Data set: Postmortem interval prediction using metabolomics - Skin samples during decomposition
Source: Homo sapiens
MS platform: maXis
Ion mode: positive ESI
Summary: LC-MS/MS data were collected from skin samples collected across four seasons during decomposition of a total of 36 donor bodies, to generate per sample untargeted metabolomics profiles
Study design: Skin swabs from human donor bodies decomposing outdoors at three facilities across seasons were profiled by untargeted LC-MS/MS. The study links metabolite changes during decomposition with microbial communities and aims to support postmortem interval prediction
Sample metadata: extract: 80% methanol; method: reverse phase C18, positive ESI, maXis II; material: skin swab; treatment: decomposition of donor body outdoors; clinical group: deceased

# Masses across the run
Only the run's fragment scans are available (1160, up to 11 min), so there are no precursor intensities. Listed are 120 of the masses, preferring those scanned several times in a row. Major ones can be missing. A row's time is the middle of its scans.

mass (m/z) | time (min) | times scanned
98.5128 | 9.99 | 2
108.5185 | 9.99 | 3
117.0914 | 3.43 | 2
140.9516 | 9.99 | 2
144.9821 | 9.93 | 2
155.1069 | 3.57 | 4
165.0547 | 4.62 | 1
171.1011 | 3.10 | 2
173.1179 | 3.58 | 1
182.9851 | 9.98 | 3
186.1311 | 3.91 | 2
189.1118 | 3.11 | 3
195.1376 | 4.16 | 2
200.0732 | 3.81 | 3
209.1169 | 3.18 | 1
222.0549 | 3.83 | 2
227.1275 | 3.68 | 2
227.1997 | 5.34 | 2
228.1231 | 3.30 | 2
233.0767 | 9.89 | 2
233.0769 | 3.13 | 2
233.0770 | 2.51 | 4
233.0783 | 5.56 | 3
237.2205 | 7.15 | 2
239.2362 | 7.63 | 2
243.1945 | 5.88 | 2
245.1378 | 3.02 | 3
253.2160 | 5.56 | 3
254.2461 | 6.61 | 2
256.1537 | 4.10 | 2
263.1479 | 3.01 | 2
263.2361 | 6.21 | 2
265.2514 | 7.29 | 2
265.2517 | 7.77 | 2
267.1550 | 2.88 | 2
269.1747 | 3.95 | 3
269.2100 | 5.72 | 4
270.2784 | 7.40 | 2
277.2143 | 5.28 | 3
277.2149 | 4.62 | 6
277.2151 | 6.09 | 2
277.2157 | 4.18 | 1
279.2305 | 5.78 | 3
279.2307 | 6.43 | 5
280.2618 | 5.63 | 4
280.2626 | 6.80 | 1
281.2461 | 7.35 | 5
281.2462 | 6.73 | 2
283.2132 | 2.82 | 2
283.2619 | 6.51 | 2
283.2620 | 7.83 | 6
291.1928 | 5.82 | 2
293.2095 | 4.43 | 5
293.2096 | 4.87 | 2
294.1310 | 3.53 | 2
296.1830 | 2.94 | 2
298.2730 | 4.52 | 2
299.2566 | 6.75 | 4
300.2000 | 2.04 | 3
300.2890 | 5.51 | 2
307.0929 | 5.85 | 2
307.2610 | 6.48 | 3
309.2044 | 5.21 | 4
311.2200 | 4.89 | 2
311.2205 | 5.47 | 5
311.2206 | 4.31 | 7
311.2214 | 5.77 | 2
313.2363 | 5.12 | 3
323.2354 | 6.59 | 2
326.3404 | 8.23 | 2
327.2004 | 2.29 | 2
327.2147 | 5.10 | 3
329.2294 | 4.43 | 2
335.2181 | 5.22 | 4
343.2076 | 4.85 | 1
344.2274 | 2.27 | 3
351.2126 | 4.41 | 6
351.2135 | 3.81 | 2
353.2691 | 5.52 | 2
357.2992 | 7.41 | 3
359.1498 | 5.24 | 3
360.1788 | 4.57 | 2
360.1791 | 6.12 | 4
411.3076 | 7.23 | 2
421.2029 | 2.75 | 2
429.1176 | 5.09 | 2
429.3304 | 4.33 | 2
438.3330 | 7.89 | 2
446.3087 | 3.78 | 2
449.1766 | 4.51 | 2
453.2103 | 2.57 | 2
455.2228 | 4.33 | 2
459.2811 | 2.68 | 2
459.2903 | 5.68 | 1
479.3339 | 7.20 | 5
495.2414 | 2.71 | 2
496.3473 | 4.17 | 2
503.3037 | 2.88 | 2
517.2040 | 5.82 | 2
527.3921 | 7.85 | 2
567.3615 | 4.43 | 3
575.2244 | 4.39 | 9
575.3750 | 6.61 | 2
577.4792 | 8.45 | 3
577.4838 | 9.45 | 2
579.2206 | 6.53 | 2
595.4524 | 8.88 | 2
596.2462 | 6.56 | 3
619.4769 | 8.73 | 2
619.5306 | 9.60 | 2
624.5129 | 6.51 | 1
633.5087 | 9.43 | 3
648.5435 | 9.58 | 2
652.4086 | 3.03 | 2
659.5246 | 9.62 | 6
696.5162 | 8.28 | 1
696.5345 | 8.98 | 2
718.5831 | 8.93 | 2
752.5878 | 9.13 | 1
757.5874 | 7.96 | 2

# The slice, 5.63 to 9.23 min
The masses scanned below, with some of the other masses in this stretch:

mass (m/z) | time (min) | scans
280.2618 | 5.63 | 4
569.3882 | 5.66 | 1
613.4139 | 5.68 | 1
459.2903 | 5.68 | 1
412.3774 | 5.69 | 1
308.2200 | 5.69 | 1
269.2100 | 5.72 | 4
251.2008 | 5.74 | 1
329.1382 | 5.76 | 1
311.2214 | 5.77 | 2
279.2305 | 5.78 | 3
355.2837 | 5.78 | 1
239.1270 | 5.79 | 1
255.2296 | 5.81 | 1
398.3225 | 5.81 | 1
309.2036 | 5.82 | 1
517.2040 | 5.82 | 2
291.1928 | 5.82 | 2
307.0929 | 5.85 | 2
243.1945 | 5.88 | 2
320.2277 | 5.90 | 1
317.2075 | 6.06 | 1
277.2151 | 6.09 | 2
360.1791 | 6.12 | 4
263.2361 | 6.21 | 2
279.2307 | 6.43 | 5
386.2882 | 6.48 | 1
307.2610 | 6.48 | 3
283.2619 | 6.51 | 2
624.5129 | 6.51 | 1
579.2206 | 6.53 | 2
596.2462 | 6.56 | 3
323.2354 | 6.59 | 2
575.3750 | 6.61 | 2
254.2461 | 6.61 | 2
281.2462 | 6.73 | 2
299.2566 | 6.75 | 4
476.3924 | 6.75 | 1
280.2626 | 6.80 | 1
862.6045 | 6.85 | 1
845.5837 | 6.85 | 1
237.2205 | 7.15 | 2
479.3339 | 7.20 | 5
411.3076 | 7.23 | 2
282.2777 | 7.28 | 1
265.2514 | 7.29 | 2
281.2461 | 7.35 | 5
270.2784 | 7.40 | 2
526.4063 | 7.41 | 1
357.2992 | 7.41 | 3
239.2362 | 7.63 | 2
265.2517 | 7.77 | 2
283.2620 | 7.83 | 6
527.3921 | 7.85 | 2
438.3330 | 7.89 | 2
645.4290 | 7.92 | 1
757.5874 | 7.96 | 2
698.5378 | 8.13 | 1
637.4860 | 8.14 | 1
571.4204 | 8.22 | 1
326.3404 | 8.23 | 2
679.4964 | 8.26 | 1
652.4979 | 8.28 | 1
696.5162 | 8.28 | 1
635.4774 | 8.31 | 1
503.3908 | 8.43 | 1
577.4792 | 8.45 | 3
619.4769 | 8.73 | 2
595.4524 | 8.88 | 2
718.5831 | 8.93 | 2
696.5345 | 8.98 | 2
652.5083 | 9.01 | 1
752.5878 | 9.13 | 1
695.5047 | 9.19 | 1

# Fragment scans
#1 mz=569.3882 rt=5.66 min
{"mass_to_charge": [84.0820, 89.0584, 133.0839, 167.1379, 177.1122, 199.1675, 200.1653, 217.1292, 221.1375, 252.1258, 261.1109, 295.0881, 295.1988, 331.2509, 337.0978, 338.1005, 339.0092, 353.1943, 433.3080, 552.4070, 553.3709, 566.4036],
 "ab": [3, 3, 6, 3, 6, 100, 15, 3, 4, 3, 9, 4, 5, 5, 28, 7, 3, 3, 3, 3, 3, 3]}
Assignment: [M+H]+ of C28H56O11; best candidate, uncertain: CCCCCCCCCC(=O)OCCOCCOCCOCCOCCOCCOCCOCCOCCO. This scan alone may not settle the call.
Structure candidates for C28H56O11 [M+H]+, most likely first: CCCCCCCCCC(=O)OCCOCCOCCOCCOCCOCCOCCOCCOCCO, p=0.62; none of these, p=0.38
Peak formulas, by exact mass: m/z 177.1122 C8H17O4+; m/z 199.1675 C12H23O2+; m/z 261.1109 C15H17O4+; m/z 331.2509 C18H35O5+

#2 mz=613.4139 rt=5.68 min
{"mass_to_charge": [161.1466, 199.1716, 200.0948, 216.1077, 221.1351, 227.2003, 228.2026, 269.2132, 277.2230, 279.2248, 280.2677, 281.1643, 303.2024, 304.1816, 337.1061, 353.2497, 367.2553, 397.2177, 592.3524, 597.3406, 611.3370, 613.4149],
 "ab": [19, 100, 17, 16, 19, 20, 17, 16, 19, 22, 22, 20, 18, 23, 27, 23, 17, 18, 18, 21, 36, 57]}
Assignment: Ion formula probably C30H61O12+. This scan alone may not settle the call. Some main peaks are unassigned, so the spectrum may be mixed.

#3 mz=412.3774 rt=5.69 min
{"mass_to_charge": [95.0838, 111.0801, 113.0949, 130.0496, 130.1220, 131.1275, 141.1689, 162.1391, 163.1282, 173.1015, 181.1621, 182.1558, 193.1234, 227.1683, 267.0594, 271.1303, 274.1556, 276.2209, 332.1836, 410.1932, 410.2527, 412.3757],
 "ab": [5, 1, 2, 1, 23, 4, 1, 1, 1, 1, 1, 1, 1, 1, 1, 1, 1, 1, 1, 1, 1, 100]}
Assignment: Ion formula probably C25H50NO3+.
Peak formulas, by exact mass: m/z 95.0838 C7H11+; m/z 111.0801 C7H11O+; m/z 113.0949 C7H13O+; m/z 130.1220 C7H16NO+; m/z 182.1558 C11H20NO+; m/z 193.1234 C12H17O2+; m/z 412.3757 C25H50NO3+ precursor

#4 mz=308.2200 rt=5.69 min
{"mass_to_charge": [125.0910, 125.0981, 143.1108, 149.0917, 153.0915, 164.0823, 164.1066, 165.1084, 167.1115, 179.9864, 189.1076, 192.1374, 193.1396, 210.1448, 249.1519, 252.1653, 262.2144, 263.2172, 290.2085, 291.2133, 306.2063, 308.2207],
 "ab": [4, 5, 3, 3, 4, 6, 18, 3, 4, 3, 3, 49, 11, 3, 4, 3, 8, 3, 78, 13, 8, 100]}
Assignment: Likely formula C18H29NO3 ([M+H]+, ion C18H30NO3+).
Structure candidates for C18H29NO3 [M+H]+, most likely first: CCCCCc1ccc(C(=O)CCCCCCCC(=O)O)[nH]1 (in silico), p=0.18; none of these, p=0.82
Peak formulas, by exact mass: m/z 153.0915 C9H13O2+; m/z 164.1066 C10H14NO+; m/z 192.1374 C12H18NO+; m/z 262.2144 C17H28NO+ loss of CH2O2; m/z 290.2085 C18H28NO2+ loss of H2O; m/z 308.2207 C18H30NO3+ precursor

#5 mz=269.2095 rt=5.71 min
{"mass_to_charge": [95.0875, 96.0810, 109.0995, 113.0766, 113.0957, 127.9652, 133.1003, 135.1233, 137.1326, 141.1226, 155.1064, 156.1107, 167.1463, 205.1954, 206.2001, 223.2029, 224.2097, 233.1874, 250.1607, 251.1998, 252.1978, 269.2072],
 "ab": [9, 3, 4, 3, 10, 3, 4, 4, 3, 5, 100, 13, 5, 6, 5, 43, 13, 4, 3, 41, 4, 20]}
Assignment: Ion formula probably C16H29O3+. This scan alone may not settle the call.
Peak formulas, by exact mass: m/z 109.0995 C8H13+; m/z 113.0957 C7H13O+; m/z 155.1064 C9H15O2+; m/z 205.1954 C15H25+ loss of CH2O2 + H2O; m/z 251.1998 C16H27O2+ loss of H2O

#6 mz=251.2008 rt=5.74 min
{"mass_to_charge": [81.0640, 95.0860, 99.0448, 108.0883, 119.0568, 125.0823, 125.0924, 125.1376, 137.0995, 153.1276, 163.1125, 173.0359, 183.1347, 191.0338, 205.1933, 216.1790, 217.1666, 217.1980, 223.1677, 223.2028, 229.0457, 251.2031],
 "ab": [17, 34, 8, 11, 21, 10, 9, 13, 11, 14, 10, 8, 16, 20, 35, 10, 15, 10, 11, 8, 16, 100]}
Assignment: Ion formula probably C16H27O2+.

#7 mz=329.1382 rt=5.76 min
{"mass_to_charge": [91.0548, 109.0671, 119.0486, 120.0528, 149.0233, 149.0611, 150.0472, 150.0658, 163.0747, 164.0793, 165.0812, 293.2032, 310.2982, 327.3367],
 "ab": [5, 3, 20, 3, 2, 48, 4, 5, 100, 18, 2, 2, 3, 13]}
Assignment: [M+H]+ of C19H20O5; best candidate, uncertain: 2-(2-benzoyloxyethoxy)ethyl 4-methylbenzoate, Cc1ccc(C(=O)OCCOCCOC(=O)c2ccccc2)cc1. Class: Benzene and substituted derivatives.
Structure candidates for C19H20O5 [M+H]+, most likely first: 2-(2-benzoyloxyethoxy)ethyl 4-methylbenzoate, Cc1ccc(C(=O)OCCOCCOC(=O)c2ccccc2)cc1, p=0.60; none of these, p=0.40
Peak formulas, by exact mass: m/z 91.0548 C7H7+; m/z 119.0486 C8H7O+; m/z 149.0611 C9H9O2+; m/z 163.0747 C10H11O2+

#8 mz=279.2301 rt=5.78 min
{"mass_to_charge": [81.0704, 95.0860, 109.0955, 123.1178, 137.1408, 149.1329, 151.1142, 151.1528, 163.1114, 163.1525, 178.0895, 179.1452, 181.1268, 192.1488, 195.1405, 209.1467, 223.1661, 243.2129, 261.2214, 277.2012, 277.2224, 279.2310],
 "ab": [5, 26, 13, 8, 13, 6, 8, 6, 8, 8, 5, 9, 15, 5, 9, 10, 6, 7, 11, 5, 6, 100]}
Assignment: Tentatively the lipid FA 18:3 (C18H30O2, [M+H]+).

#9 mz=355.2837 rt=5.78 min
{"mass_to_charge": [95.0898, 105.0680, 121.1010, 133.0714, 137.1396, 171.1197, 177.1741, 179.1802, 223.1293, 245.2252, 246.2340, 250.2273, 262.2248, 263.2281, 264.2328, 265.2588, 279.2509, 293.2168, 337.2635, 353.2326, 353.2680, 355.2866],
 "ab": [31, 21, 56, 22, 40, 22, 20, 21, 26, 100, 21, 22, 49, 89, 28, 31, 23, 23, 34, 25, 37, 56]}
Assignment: Ion formula probably C21H39O4+. Some main peaks are unassigned, so the spectrum may be mixed.

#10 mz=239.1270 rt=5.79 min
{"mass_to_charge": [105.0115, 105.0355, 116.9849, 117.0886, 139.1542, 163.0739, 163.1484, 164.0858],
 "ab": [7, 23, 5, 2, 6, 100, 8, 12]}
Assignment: Likely formula C13H18O4 ([M+H]+, ion C13H19O4+). This scan alone may not settle the call.
Peak formulas, by exact mass: m/z 163.0739 C10H11O2+ loss of C3H8O2

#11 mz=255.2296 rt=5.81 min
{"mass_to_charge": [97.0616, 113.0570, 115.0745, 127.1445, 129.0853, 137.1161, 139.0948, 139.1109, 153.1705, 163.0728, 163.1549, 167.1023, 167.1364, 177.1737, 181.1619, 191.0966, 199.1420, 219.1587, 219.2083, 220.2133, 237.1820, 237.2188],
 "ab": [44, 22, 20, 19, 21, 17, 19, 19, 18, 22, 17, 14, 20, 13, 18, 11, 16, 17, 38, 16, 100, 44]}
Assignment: The ion is C16H31O2+. This scan alone may not settle the call. Some main peaks are unassigned, so the spectrum may be mixed.

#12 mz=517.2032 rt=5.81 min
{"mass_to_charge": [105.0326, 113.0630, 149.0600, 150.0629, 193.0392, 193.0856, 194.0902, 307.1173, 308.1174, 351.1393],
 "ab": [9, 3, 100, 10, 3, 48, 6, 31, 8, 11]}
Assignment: Ion formula probably C27H33O10+. Class: Benzene and substituted derivatives. This scan alone may not settle the call.
Structure candidates for C27H32O10 [M+H]+, most likely first: O=C(CCCC(=O)OCCOCCOC(=O)c1ccccc1)OCCOCCOC(=O)c1ccccc1 (in silico), p=0.12; CC(C)(C(=O)OCCOCCOC(=O)c1ccccc1)C(=O)OCCOCCOC(=O)c1ccccc1 (in silico), p=0.03; none of these, p=0.85
Peak formulas, by exact mass: m/z 105.0326 C7H5O+; m/z 149.0600 C9H9O2+; m/z 193.0856 C11H13O3+; m/z 307.1173 C16H19O6+; m/z 351.1393 C25H19O2+

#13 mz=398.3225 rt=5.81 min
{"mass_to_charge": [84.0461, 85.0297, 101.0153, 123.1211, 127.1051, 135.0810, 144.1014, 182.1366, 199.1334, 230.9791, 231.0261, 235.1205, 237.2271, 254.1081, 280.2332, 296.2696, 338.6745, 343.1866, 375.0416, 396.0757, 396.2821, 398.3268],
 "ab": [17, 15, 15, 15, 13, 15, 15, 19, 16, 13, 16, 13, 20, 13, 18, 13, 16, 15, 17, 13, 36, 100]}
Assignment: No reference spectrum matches. No formula scored well. Fragments with one fitting formula: 85.0297 C4H5O2+, 84.0461 C4H6NO+. Possible markers: 84.0461 (glutamate or glutamine fragment).

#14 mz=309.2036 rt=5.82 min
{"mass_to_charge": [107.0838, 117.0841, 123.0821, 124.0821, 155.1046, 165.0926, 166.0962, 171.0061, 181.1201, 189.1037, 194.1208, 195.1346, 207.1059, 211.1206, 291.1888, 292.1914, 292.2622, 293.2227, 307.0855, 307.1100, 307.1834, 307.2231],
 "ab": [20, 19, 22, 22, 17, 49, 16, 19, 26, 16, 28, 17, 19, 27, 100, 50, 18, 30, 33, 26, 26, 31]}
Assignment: Ion formula probably C18H29O4+. This scan alone may not settle the call. Some main peaks are unassigned, so the spectrum may be mixed.

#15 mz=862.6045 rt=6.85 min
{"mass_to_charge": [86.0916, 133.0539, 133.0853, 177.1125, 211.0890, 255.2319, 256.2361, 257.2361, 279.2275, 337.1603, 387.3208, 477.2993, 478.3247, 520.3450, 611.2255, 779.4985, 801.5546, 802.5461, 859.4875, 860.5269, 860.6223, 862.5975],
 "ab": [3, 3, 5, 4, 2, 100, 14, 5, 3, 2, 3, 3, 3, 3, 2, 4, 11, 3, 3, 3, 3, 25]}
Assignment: Ion formula probably C42H88NO16+. This ion alone may not settle the call.
Peak formulas, by exact mass: m/z 133.0853 C6H13O3+; m/z 255.2319 C16H31O2+; m/z 801.5546 C40H81O15+ loss of C2H7NO

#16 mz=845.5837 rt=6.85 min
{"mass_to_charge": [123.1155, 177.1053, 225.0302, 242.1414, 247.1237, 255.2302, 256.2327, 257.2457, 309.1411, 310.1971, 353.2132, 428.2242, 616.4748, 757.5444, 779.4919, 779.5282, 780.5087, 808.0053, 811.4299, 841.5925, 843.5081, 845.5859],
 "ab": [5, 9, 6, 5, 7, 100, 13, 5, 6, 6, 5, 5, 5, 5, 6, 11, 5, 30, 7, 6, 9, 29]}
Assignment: Tentatively CCCCCCCCCCCCCC(=O)OCCOCCOCCOCCOCCOCCOCCOCCOCCOCCOCCOCCOCCOCCO or a related isomer (C42H84O16, [M+H]+). This scan alone may not settle the call.
Peak formulas, by exact mass: m/z 123.1155 C9H15+; m/z 255.2302 C16H31O2+; m/z 257.2457 C16H33O2+; m/z 353.2132 C23H29O3+; m/z 845.5859 C42H85O16+ precursor

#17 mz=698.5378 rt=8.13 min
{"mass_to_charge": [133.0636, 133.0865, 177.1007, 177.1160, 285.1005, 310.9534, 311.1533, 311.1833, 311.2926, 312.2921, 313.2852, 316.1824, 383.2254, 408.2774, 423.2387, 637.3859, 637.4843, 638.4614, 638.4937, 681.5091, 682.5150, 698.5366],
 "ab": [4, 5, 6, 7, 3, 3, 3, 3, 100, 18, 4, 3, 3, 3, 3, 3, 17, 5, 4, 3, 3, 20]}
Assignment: Tentatively CCCCCCCCCCCCCCCCCC(=O)OCCOCCOCCOCCOCCOCCOCCOCCOCCO or a related isomer (C36H72O11, [M+NH4]+). Class: Fatty Acyls.
Peak formulas, by exact mass: m/z 133.0865 C6H13O3+; m/z 311.2926 C20H39O2+; m/z 312.2921 C19H38NO2+; m/z 637.4843 C34H69O10+ loss of C2H7NO; m/z 698.5366 C36H76NO11+ precursor

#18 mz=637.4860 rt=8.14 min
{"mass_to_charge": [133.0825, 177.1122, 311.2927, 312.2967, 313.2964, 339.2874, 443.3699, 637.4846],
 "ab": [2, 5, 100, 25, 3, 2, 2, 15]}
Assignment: Tentatively CCCCCCCCCCCCCCCCCC(=O)OCCOCCOCCOCCOCCOCCOCCOCCO or a related isomer (C34H68O10, [M+H]+). Class: Fatty Acyls.
Peak formulas, by exact mass: m/z 311.2927 C20H39O2+; m/z 637.4846 C34H69O10+ precursor

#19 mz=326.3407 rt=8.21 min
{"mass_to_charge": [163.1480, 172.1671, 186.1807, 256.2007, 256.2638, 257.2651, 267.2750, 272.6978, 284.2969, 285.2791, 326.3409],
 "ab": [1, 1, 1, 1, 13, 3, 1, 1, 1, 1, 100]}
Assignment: [M+H]+ of C21H43NO; probably amylamine-C16:0, CCCCCCCCCCCCCCCC(=O)NCCCCC or a near isomer. This scan alone may not settle the call.
Structure candidates for C21H43NO [M+H]+, most likely first: amylamine-C16:0, CCCCCCCCCCCCCCCC(=O)NCCCCC, p=0.12; N-(3-methylbutyl)hexadecanamide, CCCCCCCCCCCCCCCC(=O)NCCC(C)C, p=0.04; CCCCCCCCCCCCCCCC(=O)NCC(C)CC (in silico), p=0.03; none of these, p=0.81
Peak formulas, by exact mass: m/z 163.1480 C12H19+; m/z 256.2638 C16H34NO+ loss of C5H10; m/z 326.3409 C21H44NO+ precursor

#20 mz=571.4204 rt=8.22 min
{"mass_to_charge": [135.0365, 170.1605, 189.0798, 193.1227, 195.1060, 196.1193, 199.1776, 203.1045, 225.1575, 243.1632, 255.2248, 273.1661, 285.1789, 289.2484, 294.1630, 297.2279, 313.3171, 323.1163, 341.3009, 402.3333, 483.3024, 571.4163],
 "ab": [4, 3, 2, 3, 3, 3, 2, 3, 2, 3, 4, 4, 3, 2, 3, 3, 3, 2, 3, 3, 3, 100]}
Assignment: Ion formula probably C30H60NaO8+. This ion alone may not settle the call.

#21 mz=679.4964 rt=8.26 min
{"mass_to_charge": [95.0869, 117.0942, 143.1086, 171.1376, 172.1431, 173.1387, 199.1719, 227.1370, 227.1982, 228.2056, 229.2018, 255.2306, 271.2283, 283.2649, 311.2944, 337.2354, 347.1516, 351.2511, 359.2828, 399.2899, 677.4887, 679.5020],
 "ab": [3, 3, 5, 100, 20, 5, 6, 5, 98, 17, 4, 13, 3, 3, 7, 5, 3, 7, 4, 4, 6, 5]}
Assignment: [M+H]+ of C36H70O11; probably CCCCCCCCCCCC(=O)OCCOCCOCCOCCOCCOCCOCCOCCOC(=O)CCCCCCC or a near isomer.
Peak formulas, by exact mass: m/z 171.1376 C10H19O2+; m/z 227.1982 C14H27O2+; m/z 255.2306 C16H31O2+; m/z 311.2944 C20H39O2+; m/z 337.2354 C20H33O4+; m/z 351.2511 C21H35O4+; m/z 359.2828 C20H39O5+; m/z 679.5020 C36H71O11+ precursor

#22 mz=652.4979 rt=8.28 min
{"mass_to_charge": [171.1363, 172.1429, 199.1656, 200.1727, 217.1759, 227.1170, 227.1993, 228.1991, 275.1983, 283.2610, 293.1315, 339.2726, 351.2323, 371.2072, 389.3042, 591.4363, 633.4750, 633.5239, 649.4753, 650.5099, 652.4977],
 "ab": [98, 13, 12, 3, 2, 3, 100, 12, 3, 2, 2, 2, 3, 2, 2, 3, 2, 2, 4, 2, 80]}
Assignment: Tentatively CCCCCCCCCCCC(=O)OCCOCCOCCOCCOCCOCCOCCOC(=O)CCCCCCC or a related isomer (C34H66O10, [M+NH4]+). Class: Fatty Acyls. This scan alone may not settle the call.
Peak formulas, by exact mass: m/z 171.1363 C10H19O2+; m/z 227.1993 C14H27O2+; m/z 652.4977 C34H70NO10+ precursor

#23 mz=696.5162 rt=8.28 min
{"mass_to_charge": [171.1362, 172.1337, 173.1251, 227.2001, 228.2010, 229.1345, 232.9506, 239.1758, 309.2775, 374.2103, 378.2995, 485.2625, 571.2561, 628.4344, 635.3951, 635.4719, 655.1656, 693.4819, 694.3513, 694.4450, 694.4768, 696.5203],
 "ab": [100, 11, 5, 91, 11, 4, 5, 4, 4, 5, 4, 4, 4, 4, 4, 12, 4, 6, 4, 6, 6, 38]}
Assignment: Ion formula probably C36H74NO11+. This scan alone may not settle the call.
Structure candidates for C36H70O11 [M+NH4]+, most likely first: CCCCCCCCCCCC(=O)OCCOCCOCCOCCOCCOCCOCCOCCOC(=O)CCCCCCC, p=0.37; CCCCCCCCCCCC(=O)OCCOCCOCCOCCOCCOCCOCCOCCOC(=O)C(CC)CCCC, p=0.03; none of these, p=0.60
Peak formulas, by exact mass: m/z 171.1362 C10H19O2+; m/z 172.1337 C9H18NO2+; m/z 227.2001 C14H27O2+; m/z 309.2775 C20H37O2+; m/z 635.4719 C34H67O10+ loss of C2H7NO; m/z 696.5203 C36H74NO11+ precursor

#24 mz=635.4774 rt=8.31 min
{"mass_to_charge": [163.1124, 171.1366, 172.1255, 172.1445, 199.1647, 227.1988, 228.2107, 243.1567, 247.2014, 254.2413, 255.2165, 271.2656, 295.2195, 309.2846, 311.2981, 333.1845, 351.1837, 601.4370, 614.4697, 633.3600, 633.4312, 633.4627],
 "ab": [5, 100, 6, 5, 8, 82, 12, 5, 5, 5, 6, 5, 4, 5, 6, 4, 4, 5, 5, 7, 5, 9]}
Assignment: Tentatively CCCCCCCCCCCC(=O)OCCOCCOCCOCCOCCOCCOCCOC(=O)CCCCCCC or a related isomer (C34H66O10, [M+H]+). This scan alone may not settle the call.
Peak formulas, by exact mass: m/z 163.1124 C11H15O+; m/z 171.1366 C10H19O2+; m/z 227.1988 C14H27O2+; m/z 243.1567 C13H23O4+; m/z 271.2656 C17H35O2+; m/z 311.2981 C20H39O2+; m/z 601.4370 C33H61O9+

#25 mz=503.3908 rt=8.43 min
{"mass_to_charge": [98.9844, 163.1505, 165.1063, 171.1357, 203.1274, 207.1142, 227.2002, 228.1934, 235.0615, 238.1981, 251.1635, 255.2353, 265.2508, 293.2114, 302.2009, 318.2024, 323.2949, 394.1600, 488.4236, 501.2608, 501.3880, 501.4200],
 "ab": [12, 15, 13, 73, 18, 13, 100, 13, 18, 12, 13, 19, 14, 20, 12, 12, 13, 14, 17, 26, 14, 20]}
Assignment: The ion is C28H55O7+. This scan alone may not settle the call. Some main peaks are unassigned, so the spectrum may be mixed.

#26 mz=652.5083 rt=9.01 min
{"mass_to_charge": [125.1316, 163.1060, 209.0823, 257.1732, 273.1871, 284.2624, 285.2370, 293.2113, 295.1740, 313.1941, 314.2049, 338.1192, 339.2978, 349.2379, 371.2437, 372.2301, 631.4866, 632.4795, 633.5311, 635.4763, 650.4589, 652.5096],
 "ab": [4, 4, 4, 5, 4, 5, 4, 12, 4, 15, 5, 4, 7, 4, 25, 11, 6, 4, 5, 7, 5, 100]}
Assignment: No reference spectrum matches. No formula scored well. Fragments with one fitting formula: 163.1060 C6H15N2O3+, 125.1316 C9H17+.

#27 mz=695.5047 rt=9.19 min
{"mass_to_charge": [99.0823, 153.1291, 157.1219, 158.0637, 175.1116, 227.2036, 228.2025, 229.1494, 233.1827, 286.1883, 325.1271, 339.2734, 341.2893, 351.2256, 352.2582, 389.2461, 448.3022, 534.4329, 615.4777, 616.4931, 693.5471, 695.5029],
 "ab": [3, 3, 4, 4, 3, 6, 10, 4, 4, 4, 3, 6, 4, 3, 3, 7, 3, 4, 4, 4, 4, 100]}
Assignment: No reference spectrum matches. No formula scored well. Fragments with one fitting formula: 153.1291 C10H17O+, 99.0823 C6H11O+.

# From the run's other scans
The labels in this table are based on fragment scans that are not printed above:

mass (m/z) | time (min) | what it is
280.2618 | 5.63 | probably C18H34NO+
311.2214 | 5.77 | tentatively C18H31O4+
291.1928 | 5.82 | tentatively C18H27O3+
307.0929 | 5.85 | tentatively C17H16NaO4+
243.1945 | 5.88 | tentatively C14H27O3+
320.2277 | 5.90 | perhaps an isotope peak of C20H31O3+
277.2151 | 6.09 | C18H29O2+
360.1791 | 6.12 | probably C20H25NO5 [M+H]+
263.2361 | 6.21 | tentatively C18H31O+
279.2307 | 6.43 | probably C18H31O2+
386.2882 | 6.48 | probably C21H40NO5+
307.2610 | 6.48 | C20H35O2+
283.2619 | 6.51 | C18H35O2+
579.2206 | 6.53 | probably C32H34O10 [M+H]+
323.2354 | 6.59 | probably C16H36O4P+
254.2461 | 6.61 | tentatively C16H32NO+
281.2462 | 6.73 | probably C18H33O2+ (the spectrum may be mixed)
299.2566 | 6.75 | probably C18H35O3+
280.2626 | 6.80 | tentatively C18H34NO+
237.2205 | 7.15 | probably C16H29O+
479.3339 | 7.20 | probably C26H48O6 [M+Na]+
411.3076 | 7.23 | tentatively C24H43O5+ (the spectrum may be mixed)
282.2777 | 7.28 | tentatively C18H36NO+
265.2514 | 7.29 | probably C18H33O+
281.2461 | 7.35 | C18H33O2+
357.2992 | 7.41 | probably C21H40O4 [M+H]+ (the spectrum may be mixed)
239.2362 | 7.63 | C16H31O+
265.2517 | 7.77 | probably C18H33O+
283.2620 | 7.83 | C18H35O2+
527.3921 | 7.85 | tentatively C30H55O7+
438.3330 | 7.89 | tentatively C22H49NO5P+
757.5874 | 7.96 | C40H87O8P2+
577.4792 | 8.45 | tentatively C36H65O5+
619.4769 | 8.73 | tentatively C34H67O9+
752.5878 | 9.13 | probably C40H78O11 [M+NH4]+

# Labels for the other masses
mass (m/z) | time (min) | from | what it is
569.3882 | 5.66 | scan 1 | tentatively CCCCCCCCCC(=O)OCCOCCOCCOCCOCCOCCOCCOCCOCCO, C28H56O11 [M+H]+, usually a lab contaminant
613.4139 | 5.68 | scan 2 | tentatively C30H61O12+ (the spectrum may be mixed)
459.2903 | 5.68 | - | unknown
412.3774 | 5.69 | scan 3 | tentatively C25H50NO3+
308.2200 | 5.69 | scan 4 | probably C18H29NO3 [M+H]+
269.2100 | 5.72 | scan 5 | tentatively C16H29O3+
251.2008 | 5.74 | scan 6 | tentatively C16H27O2+
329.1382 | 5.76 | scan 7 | tentatively 2-(2-benzoyloxyethoxy)ethyl 4-methylbenzoate, C19H20O5 [M+H]+, usually a lab contaminant
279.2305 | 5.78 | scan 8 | tentatively FA 18:3, C18H30O2 [M+H]+
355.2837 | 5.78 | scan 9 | tentatively C21H39O4+ (the spectrum may be mixed)
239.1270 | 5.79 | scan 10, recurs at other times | probably C13H18O4 [M+H]+ (perhaps background, or a peak's tail)
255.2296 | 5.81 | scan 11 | probably C16H31O2+ (the spectrum may be mixed)
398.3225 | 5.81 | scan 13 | unknown
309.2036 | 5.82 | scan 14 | tentatively C18H29O4+ (the spectrum may be mixed)
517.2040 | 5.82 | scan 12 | tentatively C27H33O10+
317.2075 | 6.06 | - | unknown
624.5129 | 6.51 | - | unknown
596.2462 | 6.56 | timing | probably [M+NH4]+ of the molecule that gives 579.2206 (C32H34O10)
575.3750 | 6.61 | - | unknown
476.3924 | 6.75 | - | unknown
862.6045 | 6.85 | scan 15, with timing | probably [M+NH4]+ of the molecule that gives 845.5837 (C42H84O16), usually a lab contaminant
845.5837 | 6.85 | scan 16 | tentatively CCCCCCCCCCCCCC(=O)OCCOCCOCCOCCOCCOCCOCCOCCOCCOCCOCCOCCOCCOCCO or an isomer, C42H84O16 [M+H]+, usually a lab contaminant
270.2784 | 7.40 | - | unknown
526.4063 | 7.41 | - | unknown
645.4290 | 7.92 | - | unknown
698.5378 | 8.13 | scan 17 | tentatively CCCCCCCCCCCCCCCCCC(=O)OCCOCCOCCOCCOCCOCCOCCOCCOCCO or an isomer, C36H72O11 [M+NH4]+, usually a lab contaminant
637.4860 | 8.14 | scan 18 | tentatively CCCCCCCCCCCCCCCCCC(=O)OCCOCCOCCOCCOCCOCCOCCOCCO or an isomer, C34H68O10 [M+H]+, usually a lab contaminant
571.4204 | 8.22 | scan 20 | tentatively C30H60NaO8+, in a PEG-type series, so probably a contaminant
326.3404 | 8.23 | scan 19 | likely amylamine-C16:0 or an isomer, C21H43NO [M+H]+, usually a lab contaminant
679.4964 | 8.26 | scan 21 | likely CCCCCCCCCCCC(=O)OCCOCCOCCOCCOCCOCCOCCOCCOC(=O)CCCCCCC or an isomer, C36H70O11 [M+H]+, usually a lab contaminant
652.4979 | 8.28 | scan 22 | tentatively CCCCCCCCCCCC(=O)OCCOCCOCCOCCOCCOCCOCCOC(=O)CCCCCCC or an isomer, C34H66O10 [M+NH4]+, usually a lab contaminant
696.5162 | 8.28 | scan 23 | tentatively C36H74NO11+
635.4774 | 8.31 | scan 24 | tentatively CCCCCCCCCCCC(=O)OCCOCCOCCOCCOCCOCCOCCOC(=O)CCCCCCC or an isomer, C34H66O10 [M+H]+, usually a lab contaminant
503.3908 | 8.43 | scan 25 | probably C28H55O7+ (the spectrum may be mixed)
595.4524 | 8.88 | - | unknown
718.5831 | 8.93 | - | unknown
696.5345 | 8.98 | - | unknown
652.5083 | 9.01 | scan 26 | unknown
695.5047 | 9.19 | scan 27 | unknown

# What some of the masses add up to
- At 6.53 min, 2 masses probably come from one molecule, C32H34O10: 579.2206 [M+H]+ and 596.2462 [M+NH4]+.
- At 6.85 min, 2 masses probably come from one molecule, tentatively CCCCCCCCCCCCCC(=O)OCCOCCOCCOCCOCCOCCOCCOCCOCCOCCOCCOCCOCCOCCO or an isomer (C42H84O16), usually a lab contaminant: 845.5837 [M+H]+ and 862.6045 [M+NH4]+.